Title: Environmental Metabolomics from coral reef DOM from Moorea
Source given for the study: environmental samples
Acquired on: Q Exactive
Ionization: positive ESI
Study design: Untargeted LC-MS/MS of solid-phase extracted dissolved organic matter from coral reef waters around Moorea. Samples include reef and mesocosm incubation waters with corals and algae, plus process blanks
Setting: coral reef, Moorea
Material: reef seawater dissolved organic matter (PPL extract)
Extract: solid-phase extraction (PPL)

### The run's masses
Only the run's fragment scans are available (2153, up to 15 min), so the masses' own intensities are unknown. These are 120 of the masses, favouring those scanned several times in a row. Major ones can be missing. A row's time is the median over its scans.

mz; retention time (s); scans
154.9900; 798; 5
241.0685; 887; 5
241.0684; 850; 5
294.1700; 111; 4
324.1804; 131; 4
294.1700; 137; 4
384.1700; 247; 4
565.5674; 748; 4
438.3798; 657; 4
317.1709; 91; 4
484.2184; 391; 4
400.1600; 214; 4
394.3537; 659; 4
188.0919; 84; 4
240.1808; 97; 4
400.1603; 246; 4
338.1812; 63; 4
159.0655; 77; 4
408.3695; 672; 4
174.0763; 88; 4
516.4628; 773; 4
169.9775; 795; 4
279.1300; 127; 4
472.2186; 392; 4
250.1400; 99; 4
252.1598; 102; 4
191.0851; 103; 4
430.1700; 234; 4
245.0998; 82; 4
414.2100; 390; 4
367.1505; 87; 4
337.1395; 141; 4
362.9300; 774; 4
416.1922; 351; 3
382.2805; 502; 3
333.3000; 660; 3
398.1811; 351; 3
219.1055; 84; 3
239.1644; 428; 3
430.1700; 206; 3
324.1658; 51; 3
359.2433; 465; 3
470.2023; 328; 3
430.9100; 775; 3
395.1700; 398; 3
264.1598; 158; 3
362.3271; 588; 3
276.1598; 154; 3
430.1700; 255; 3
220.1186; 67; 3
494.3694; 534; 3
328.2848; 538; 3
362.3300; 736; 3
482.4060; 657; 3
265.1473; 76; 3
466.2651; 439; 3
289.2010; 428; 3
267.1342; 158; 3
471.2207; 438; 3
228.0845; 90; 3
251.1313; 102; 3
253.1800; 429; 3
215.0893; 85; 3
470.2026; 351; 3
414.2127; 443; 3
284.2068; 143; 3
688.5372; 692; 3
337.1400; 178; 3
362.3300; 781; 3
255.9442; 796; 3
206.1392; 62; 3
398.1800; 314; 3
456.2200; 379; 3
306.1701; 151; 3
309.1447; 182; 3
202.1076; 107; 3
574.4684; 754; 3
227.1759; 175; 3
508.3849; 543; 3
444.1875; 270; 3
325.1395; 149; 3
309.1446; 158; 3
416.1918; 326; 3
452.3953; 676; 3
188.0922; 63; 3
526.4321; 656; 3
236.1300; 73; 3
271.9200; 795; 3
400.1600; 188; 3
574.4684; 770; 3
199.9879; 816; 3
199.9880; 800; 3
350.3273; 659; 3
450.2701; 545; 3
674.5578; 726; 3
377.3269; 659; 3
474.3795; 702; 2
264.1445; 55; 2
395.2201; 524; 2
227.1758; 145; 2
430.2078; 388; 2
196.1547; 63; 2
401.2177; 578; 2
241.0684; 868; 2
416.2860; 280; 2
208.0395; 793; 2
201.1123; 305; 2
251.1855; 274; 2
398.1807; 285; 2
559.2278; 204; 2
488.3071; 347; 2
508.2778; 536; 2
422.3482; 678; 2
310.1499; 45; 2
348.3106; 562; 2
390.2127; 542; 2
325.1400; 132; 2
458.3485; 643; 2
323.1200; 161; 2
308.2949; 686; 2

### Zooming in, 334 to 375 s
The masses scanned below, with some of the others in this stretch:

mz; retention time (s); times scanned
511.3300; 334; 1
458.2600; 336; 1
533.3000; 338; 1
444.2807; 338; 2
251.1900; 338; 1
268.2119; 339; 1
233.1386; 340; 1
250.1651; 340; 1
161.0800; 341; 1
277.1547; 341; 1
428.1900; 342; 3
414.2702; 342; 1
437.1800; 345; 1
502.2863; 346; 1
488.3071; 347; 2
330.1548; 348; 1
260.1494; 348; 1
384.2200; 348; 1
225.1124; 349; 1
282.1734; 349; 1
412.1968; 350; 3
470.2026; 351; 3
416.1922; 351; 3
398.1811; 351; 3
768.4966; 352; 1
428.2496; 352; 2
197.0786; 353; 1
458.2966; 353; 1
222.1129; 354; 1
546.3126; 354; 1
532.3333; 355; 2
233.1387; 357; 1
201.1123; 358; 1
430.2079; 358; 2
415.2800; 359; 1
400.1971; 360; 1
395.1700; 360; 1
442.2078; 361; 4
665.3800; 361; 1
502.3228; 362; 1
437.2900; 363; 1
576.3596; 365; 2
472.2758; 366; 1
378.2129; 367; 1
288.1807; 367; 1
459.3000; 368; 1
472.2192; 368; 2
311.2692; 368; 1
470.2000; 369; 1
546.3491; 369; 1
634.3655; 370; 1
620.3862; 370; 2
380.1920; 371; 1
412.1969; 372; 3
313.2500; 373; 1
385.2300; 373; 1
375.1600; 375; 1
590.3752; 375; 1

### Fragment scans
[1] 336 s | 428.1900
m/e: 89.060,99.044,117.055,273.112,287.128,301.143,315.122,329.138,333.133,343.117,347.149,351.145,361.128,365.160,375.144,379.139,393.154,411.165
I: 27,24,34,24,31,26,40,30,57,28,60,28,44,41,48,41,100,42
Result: Ion C20H30NO9+, likely [M+NH4]+ of C20H26O9; structure open.
Fragment ions: 89.060 = C4H9O2+ | 99.044 = C5H7O2+ | 117.055 = C5H9O3+ | 287.128 = C17H19O4+ | 301.143 = C18H21O4+ | 315.122 = C18H19O5+ | 329.138 = C19H21O5+ | 333.133 = C18H21O6+ | 343.117 = C19H19O6+ | 347.149 = C19H23O6+ | 351.145 = C18H23O7+ (C2H7NO2 lost) | 361.128 = C19H21O7+ | 365.160 = C19H25O7+ (CH5NO2 lost) | 375.144 = C20H23O7+ (2 H2O + NH3 lost) | 379.139 = C19H23O8+ | 393.154 = C20H25O8+ (H2O + NH3 lost) | 411.165 = C20H27O9+ (NH3 lost)

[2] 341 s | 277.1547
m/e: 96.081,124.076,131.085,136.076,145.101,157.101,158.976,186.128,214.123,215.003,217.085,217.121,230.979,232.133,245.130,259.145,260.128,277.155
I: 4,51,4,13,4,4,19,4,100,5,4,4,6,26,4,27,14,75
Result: Ion formula C15H21N2O3+; adduct and structure open.
Fragment ions: 96.081 = C6H10N+ | 124.076 = C7H10NO+ | 136.076 = C8H10NO+ | 145.101 = C11H13+ | 186.128 = C13H16N+ (C2H5NO3 lost) | 214.123 = C14H16NO+ (CH5NO2 lost) | 232.133 = C14H18NO2+ (CH3NO lost) | 259.145 = C15H19N2O2+ (H2O lost) | 260.128 = C15H18NO3+ (NH3 lost) | 277.155 = precursor

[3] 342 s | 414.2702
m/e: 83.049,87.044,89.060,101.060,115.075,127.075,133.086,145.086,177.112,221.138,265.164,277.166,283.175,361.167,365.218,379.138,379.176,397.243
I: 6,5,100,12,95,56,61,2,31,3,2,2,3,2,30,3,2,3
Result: Ion C18H40NO9+, likely [M+NH4]+ of C18H36O9; structure open.
Fragment ions: 83.049 = C5H7O+ | 87.044 = C4H7O2+ | 89.060 = C4H9O2+ | 101.060 = C5H9O2+ | 115.075 = C6H11O2+ | 127.075 = C7H11O2+ | 133.086 = C6H13O3+ | 177.112 = C8H17O4+ | 365.218 = C17H33O8+

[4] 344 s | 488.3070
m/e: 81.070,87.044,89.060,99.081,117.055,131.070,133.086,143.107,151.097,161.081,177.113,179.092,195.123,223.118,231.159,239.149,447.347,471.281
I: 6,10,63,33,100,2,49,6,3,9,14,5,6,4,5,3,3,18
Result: Ion C21H46NO11+, likely [M+NH4]+ of C21H42O11; structure open.
Fragment ions: 81.070 = C6H9+ | 87.044 = C4H7O2+ | 89.060 = C4H9O2+ | 99.081 = C6H11O+ | 117.055 = C5H9O3+ | 133.086 = C6H13O3+ | 143.107 = C8H15O2+ | 161.081 = C7H13O4+ | 177.113 = C8H17O4+ | 179.092 = C7H15O5+ | 195.123 = C8H19O5+ | 223.118 = C9H19O6+ | 231.159 = C12H23O4+ | 471.281 = C21H43O11+ (NH3 lost)

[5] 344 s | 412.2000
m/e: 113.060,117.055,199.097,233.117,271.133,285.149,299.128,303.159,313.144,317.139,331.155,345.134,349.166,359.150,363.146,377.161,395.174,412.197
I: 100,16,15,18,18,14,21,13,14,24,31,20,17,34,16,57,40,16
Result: Precursor loses NH3 to 395.174. Low-mass fragments fit 117.055 C5H9O3+, 113.060 C6H9O2+. No confident formula. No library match.

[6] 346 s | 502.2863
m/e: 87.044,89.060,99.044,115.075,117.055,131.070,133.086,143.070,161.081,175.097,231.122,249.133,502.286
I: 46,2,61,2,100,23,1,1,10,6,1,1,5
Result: Ion C21H44NO12+, likely [M+NH4]+ of C21H40O12; structure open.
Chance of each structure for C21H40O12 [M+NH4]+: COC(=O)CCOCCOCCOCCOCCOCCOCCOCCOCCC(=O)O (28%) | COC(=O)CCOCCOCCOCCOCCOCCOCCOCCOCC(=O)OC (14%) | CC(=O)OCCOCCOCCOCCOCCOCCOCCOCCOCCC(=O)O (6%) | not listed (52%)
Fragment ions: 87.044 = C4H7O2+ | 99.044 = C5H7O2+ | 117.055 = C5H9O3+ | 131.070 = C6H11O3+ | 161.081 = C7H13O4+ | 175.097 = C8H15O4+ | 502.286 = precursor

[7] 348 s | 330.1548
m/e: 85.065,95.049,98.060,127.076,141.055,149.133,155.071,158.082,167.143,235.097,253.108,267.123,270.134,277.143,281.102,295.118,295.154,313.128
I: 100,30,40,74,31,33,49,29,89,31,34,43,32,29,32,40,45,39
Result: Ion formula C15H24NO7+; adduct and structure open.
Fragment ions: 85.065 = C5H9O+ | 95.049 = C6H7O+ | 127.076 = C7H11O2+ | 141.055 = C7H9O3+ | 149.133 = C11H17+ | 155.071 = C8H11O3+ | 158.082 = C7H12NO3+ | 167.143 = C11H19O+ | 235.097 = C13H15O4+ | 253.108 = C13H17O5+ (C2H7NO2 lost) | 267.123 = C14H19O5+ (CH5NO2 lost) | 270.134 = C13H20NO5+ (C2H4O2 lost) | 281.102 = C14H17O6+ | 295.118 = C15H19O6+ (H2O + NH3 lost) | 313.128 = C15H21O7+ (NH3 lost)

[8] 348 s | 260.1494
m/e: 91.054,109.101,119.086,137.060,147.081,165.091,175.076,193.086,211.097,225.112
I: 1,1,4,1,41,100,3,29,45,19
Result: Ion formula C12H22NO5+; adduct and structure open.
Fragment ions: 147.081 = C10H11O+ | 165.091 = C10H13O2+ | 193.086 = C11H13O3+ | 211.097 = C11H15O4+ | 225.112 = C12H17O4+ (H2O + NH3 lost)

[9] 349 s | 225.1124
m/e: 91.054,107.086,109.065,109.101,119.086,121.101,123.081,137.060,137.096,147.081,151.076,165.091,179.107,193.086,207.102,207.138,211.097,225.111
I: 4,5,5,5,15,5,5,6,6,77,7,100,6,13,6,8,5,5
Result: Ion formula C12H17O4+; adduct and structure open.
Fragment ions: 91.054 = C7H7+ | 107.086 = C8H11+ | 109.065 = C7H9O+ | 109.101 = C8H13+ | 119.086 = C9H11+ | 121.101 = C9H13+ | 123.081 = C8H11O+ | 137.060 = C8H9O2+ (C4H8O2 lost) | 137.096 = C9H13O+ (C3H4O3 lost) | 147.081 = C10H11O+ (C2H6O3 lost) | 151.076 = C9H11O2+ (C3H6O2 lost) | 165.091 = C10H13O2+ (C2H4O2 lost) | 179.107 = C11H15O2+ (CH2O2 lost) | 193.086 = C11H13O3+ (CH4O lost) | 207.102 = C12H15O3+ (H2O lost) | 211.097 = C11H15O4+ (CH2 lost) | 225.111 = precursor

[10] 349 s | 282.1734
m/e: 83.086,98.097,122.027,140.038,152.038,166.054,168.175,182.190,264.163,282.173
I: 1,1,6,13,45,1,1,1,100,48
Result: Ion C12H28NO4S+, likely [M+H]+ of C12H27NO4S; structure open.
Chance of each structure for C12H27NO4S [M+H]+: CCCCCCCC(O)CN(C)CCS(=O)(=O)O (in silico) (19%) | not listed (81%)
Fragment ions: 122.027 = C3H8NO2S+ | 140.038 = C3H10NO3S+ | 152.038 = C4H10NO3S+ | 264.163 = C12H26NO3S+ (H2O lost) | 282.173 = precursor

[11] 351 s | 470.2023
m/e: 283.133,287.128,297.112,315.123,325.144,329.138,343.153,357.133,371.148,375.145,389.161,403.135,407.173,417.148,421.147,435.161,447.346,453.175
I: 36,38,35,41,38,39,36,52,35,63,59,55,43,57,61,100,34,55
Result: Ion formula C22H32NO10+; adduct and structure open.
Fragment ions: 287.128 = C17H19O4+ | 325.144 = C20H21O4+ | 329.138 = C19H21O5+ | 343.153 = C20H23O5+ | 357.133 = C20H21O6+ | 371.148 = C21H23O6+ | 375.145 = C20H23O7+ | 389.161 = C21H25O7+ | 453.175 = C22H29O10+ (NH3 lost)

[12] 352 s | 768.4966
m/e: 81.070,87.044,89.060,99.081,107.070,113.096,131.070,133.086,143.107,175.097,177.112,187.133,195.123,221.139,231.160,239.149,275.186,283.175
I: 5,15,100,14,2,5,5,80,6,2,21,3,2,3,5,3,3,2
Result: Ion C34H74NO17+, likely [M+NH4]+ of C34H70O17; structure open.
Chance of each structure for C34H70O17 [M+NH4]+: CCC(CO)(COCCOCCOCCOCCOCCOCCOCCO)COCCOCCOCCOCCOCCOCCOCCO (in silico) (7%) | CCC(COCCOCCOCCOCCO)(COCCOCCOCCOCCOCCO)COCCOCCOCCOCCOCCO (in silico) (4%) | not listed (89%)
Fragment ions: 81.070 = C6H9+ | 87.044 = C4H7O2+ | 89.060 = C4H9O2+ | 99.081 = C6H11O+ | 113.096 = C7H13O+ | 131.070 = C6H11O3+ | 133.086 = C6H13O3+ | 143.107 = C8H15O2+ | 177.112 = C8H17O4+ | 231.160 = C12H23O4+

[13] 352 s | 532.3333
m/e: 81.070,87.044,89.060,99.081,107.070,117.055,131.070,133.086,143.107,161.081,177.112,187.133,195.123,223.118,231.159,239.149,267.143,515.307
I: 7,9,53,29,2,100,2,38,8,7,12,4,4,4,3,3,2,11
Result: Ion C23H50NO12+, likely [M+NH4]+ of C23H46O12; structure open.
Fragment ions: 81.070 = C6H9+ | 87.044 = C4H7O2+ | 89.060 = C4H9O2+ | 99.081 = C6H11O+ | 117.055 = C5H9O3+ | 133.086 = C6H13O3+ | 143.107 = C8H15O2+ | 161.081 = C7H13O4+ | 177.112 = C8H17O4+ | 187.133 = C10H19O3+ | 195.123 = C8H19O5+ | 515.307 = C23H47O12+ (NH3 lost)

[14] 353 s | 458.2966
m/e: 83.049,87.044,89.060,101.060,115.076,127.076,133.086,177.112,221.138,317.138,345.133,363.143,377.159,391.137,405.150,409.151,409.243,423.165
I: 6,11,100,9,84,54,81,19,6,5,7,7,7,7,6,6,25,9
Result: Ion C20H44NO10+, likely [M+NH4]+ of C20H40O10; structure open.
Fragment ions: 83.049 = C5H7O+ | 87.044 = C4H7O2+ | 89.060 = C4H9O2+ | 101.060 = C5H9O2+ | 115.076 = C6H11O2+ | 127.076 = C7H11O2+ | 133.086 = C6H13O3+ | 177.112 = C8H17O4+ | 221.138 = C10H21O5+ | 409.243 = C19H37O9+

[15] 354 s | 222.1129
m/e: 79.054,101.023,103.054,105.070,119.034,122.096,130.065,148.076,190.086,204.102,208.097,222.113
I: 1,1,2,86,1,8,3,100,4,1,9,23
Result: Ion C12H16NO3+, likely [M+H]+ of C12H15NO3; structure open.
Chance of each structure for C12H15NO3 [M+H]+: methyl 3-oxo-3-(2-phenylethylamino)propanoate, COC(=O)CC(=O)NCCc1ccccc1 (18%) | O=C(O)CCC(=O)NCCc1ccccc1 (4%) | not listed (78%)
Fragment ions: 105.070 = C8H9+ | 122.096 = C8H12N+ | 148.076 = C9H10NO+ (C3H6O2 lost) | 190.086 = C11H12NO2+ (CH4O lost) | 208.097 = C11H14NO3+ (CH2 lost) | 222.113 = precursor

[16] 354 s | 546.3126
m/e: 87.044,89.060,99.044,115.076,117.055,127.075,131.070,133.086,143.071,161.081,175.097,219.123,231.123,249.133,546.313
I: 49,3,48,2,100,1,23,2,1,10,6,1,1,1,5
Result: Ion C23H48NO13+, likely [M+NH4]+ of C23H44O13; structure open.
Chance of each structure for C23H44O13 [M+NH4]+: COC(=O)CCOCCOCCOCCOCCOCCOCCOCCOCCOCCC(=O)O (18%) | COC(=O)CCOCCOCCOCCOCCOCCOCCOCCOCCOCC(=O)OC (6%) | not listed (76%)
Fragment ions: 87.044 = C4H7O2+ | 99.044 = C5H7O2+ | 117.055 = C5H9O3+ | 131.070 = C6H11O3+ | 161.081 = C7H13O4+ | 175.097 = C8H15O4+ | 546.313 = precursor

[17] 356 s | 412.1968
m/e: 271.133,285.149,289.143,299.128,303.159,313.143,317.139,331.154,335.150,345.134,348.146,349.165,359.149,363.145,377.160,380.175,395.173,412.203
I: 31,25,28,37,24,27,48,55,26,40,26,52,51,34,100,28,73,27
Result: Ion formula C20H30NO8+; adduct and structure open.
Fragment ions: 271.133 = C17H19O3+ | 285.149 = C18H21O3+ | 289.143 = C17H21O4+ | 299.128 = C18H19O4+ | 303.159 = C18H23O4+ | 313.143 = C19H21O4+ | 317.139 = C18H21O5+ | 331.154 = C19H23O5+ | 335.150 = C18H23O6+ (C2H7NO2 lost) | 345.134 = C19H21O6+ | 348.146 = C18H22NO6+ | 349.165 = C19H25O6+ (CH5NO2 lost) | 359.149 = C20H23O6+ (2 H2O + NH3 lost) | 363.145 = C19H23O7+ | 377.160 = C20H25O7+ (H2O + NH3 lost)

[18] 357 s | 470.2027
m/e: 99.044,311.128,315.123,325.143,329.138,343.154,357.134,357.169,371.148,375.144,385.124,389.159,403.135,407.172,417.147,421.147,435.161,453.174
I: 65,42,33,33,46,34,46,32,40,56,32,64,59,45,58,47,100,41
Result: Ion C22H32NO10+, likely [M+NH4]+ of C22H28O10; structure open.
Fragment ions: 99.044 = C5H7O2+ | 311.128 = C19H19O4+ | 325.143 = C20H21O4+ | 329.138 = C19H21O5+ | 343.154 = C20H23O5+ | 357.134 = C20H21O6+ | 357.169 = C21H25O5+ | 371.148 = C21H23O6+ | 375.144 = C20H23O7+ | 389.159 = C21H25O7+ | 407.172 = C21H27O8+ (CH5NO2 lost) | 453.174 = C22H29O10+ (NH3 lost)

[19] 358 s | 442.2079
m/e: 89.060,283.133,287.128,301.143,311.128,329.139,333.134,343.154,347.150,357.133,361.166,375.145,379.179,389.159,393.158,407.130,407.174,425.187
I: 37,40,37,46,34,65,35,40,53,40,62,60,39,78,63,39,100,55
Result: Ion C21H32NO9+, likely [M+NH4]+ of C21H28O9; structure open.
Fragment ions: 89.060 = C4H9O2+ | 283.133 = C18H19O3+ | 301.143 = C18H21O4+ | 311.128 = C19H19O4+ | 329.139 = C19H21O5+ | 333.134 = C18H21O6+ | 343.154 = C20H23O5+ | 347.150 = C19H23O6+ | 357.133 = C20H21O6+ | 361.166 = C20H25O6+ | 375.145 = C20H23O7+ | 389.159 = C21H25O7+ (2 H2O + NH3 lost)

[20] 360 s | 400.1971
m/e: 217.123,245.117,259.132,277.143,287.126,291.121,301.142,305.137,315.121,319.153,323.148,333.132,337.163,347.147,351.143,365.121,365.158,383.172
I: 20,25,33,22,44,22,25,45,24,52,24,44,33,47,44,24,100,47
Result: Tentative composition C19H30NO8+. A better scan would help confirm this.

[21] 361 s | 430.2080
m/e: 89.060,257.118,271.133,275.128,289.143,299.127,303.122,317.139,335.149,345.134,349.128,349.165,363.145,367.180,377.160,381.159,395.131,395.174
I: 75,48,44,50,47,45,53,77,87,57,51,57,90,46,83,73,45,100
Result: Ion C20H32NO9+, likely [M+NH4]+ of C20H28O9; structure open.
Fragment ions: 89.060 = C4H9O2+ | 271.133 = C17H19O3+ | 289.143 = C17H21O4+ | 299.127 = C18H19O4+ | 303.122 = C17H19O5+ | 317.139 = C18H21O5+ | 335.149 = C18H23O6+ | 345.134 = C19H21O6+ | 349.128 = C18H21O7+ | 349.165 = C19H25O6+ | 363.145 = C19H23O7+ | 377.160 = C20H25O7+ (2 H2O + NH3 lost)

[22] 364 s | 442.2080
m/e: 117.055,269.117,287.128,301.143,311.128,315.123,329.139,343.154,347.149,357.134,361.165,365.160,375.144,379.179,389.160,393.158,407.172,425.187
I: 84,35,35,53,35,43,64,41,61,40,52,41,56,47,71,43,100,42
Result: Ion C21H32NO9+, likely [M+NH4]+ of C21H28O9; structure open.
Fragment ions: 117.055 = C5H9O3+ | 301.143 = C18H21O4+ | 311.128 = C19H19O4+ | 315.123 = C18H19O5+ | 329.139 = C19H21O5+ | 343.154 = C20H23O5+ | 347.149 = C19H23O6+ | 357.134 = C20H21O6+ | 361.165 = C20H25O6+ | 365.160 = C19H25O7+ (C2H7NO2 lost) | 375.144 = C20H23O7+ | 389.160 = C21H25O7+ (2 H2O + NH3 lost)

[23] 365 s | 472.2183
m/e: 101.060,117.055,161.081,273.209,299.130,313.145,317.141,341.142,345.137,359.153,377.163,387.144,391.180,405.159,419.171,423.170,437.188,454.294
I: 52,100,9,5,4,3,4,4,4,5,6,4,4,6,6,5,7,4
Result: Ion C22H34NO10+, likely [M+NH4]+ of C22H30O10; structure open.
Fragment ions: 101.060 = C5H9O2+ | 117.055 = C5H9O3+ | 161.081 = C7H13O4+ | 387.144 = C21H23O7+ | 419.171 = C22H27O8+ (2 H2O + NH3 lost)

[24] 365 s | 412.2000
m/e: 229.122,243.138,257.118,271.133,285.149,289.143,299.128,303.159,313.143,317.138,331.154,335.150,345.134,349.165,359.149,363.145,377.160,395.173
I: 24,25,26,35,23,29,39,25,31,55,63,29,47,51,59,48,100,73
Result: Precursor loses NH3 to 395.173. No confident formula. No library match.

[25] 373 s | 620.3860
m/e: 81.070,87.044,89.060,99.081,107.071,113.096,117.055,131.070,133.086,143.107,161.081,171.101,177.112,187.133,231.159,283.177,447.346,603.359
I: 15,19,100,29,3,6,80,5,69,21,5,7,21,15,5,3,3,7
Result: Ion C27H58NO14+, likely [M+NH4]+ of C27H54O14; structure open.
Fragment ions: 81.070 = C6H9+ | 87.044 = C4H7O2+ | 89.060 = C4H9O2+ | 99.081 = C6H11O+ | 113.096 = C7H13O+ | 117.055 = C5H9O3+ | 131.070 = C6H11O3+ | 133.086 = C6H13O3+ | 143.107 = C8H15O2+ | 161.081 = C7H13O4+ | 171.101 = C9H15O3+ | 177.112 = C8H17O4+ | 187.133 = C10H19O3+ | 231.159 = C12H23O4+ | 603.359 = C27H55O14+ (NH3 lost)

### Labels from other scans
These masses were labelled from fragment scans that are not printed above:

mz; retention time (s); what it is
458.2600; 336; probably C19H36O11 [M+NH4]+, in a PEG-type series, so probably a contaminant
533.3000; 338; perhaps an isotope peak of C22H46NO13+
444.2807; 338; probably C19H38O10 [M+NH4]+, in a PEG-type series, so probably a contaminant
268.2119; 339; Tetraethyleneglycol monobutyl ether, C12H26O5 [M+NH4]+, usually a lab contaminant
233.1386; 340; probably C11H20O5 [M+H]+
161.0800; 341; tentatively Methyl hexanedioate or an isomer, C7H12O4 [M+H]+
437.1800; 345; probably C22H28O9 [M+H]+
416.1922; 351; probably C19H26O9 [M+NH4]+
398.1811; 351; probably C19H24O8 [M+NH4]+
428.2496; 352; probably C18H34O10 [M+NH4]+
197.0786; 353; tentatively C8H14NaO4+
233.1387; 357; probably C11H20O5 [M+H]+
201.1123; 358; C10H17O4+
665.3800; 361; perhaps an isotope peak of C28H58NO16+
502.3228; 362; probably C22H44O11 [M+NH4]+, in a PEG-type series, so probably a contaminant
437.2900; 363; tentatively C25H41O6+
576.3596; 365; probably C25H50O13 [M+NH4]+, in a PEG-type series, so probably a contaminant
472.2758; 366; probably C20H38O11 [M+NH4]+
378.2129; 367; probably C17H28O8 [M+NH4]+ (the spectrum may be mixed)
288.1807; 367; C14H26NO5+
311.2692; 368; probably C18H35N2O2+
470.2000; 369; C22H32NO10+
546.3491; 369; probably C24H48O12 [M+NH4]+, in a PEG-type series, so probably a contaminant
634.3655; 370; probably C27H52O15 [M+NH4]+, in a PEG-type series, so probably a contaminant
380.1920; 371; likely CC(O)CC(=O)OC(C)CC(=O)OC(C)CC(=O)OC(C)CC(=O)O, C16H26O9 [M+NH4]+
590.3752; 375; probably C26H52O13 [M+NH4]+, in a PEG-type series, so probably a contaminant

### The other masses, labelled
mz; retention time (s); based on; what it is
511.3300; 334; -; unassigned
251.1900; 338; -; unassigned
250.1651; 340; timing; probably [M+NH4]+ of the molecule that gives 233.1386 (C11H20O5)
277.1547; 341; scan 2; C15H21N2O3+
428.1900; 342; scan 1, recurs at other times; probably C20H26O9 [M+NH4]+ (perhaps background, or a peak's tail)
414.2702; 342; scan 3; probably C18H36O9 [M+NH4]+, in a PEG-type series, so probably a contaminant
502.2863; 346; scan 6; probably C21H40O12 [M+NH4]+, in a PEG-type series, so probably a contaminant
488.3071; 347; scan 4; probably C21H42O11 [M+NH4]+, in a PEG-type series, so probably a contaminant
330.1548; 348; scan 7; C15H24NO7+
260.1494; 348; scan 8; C12H22NO5+
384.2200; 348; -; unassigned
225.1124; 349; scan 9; C12H17O4+
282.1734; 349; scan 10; probably C12H27NO4S [M+H]+
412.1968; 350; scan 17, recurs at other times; C20H30NO8+ (perhaps background, or a peak's tail)
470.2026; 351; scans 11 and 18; probably C22H28O10 [M+NH4]+
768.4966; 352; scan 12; probably C34H70O17 [M+NH4]+, in a PEG-type series, so probably a contaminant
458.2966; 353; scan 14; probably C20H40O10 [M+NH4]+, in a PEG-type series, so probably a contaminant
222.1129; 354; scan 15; probably C12H15NO3 [M+H]+
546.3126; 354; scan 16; probably C23H44O13 [M+NH4]+, in a PEG-type series, so probably a contaminant
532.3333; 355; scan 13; probably C23H46O12 [M+NH4]+, in a PEG-type series, so probably a contaminant
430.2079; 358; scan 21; probably C20H28O9 [M+NH4]+
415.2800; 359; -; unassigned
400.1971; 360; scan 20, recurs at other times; tentatively C19H30NO8+ (perhaps background, or a peak's tail)
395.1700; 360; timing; probably [M+H-H2O]+ of the molecule that gives 430.2079 (C20H28O9)
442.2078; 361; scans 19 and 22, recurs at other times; probably C21H28O9 [M+NH4]+ (perhaps background, or a peak's tail)
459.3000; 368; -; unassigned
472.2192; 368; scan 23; probably C22H30O10 [M+NH4]+
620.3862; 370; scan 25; probably C27H54O14 [M+NH4]+, in a PEG-type series, so probably a contaminant
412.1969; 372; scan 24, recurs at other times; unassigned (perhaps background, or a peak's tail)
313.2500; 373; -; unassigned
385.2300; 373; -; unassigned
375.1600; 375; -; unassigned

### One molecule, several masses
- At 340 s, 2 masses probably come from one molecule, C11H20O5: 233.1386 [M+H]+ and 250.1651 [M+NH4]+.
- At 358 s, 2 masses probably come from one molecule, C20H28O9: 430.2079 [M+NH4]+ and 395.1700 [M+H-H2O]+.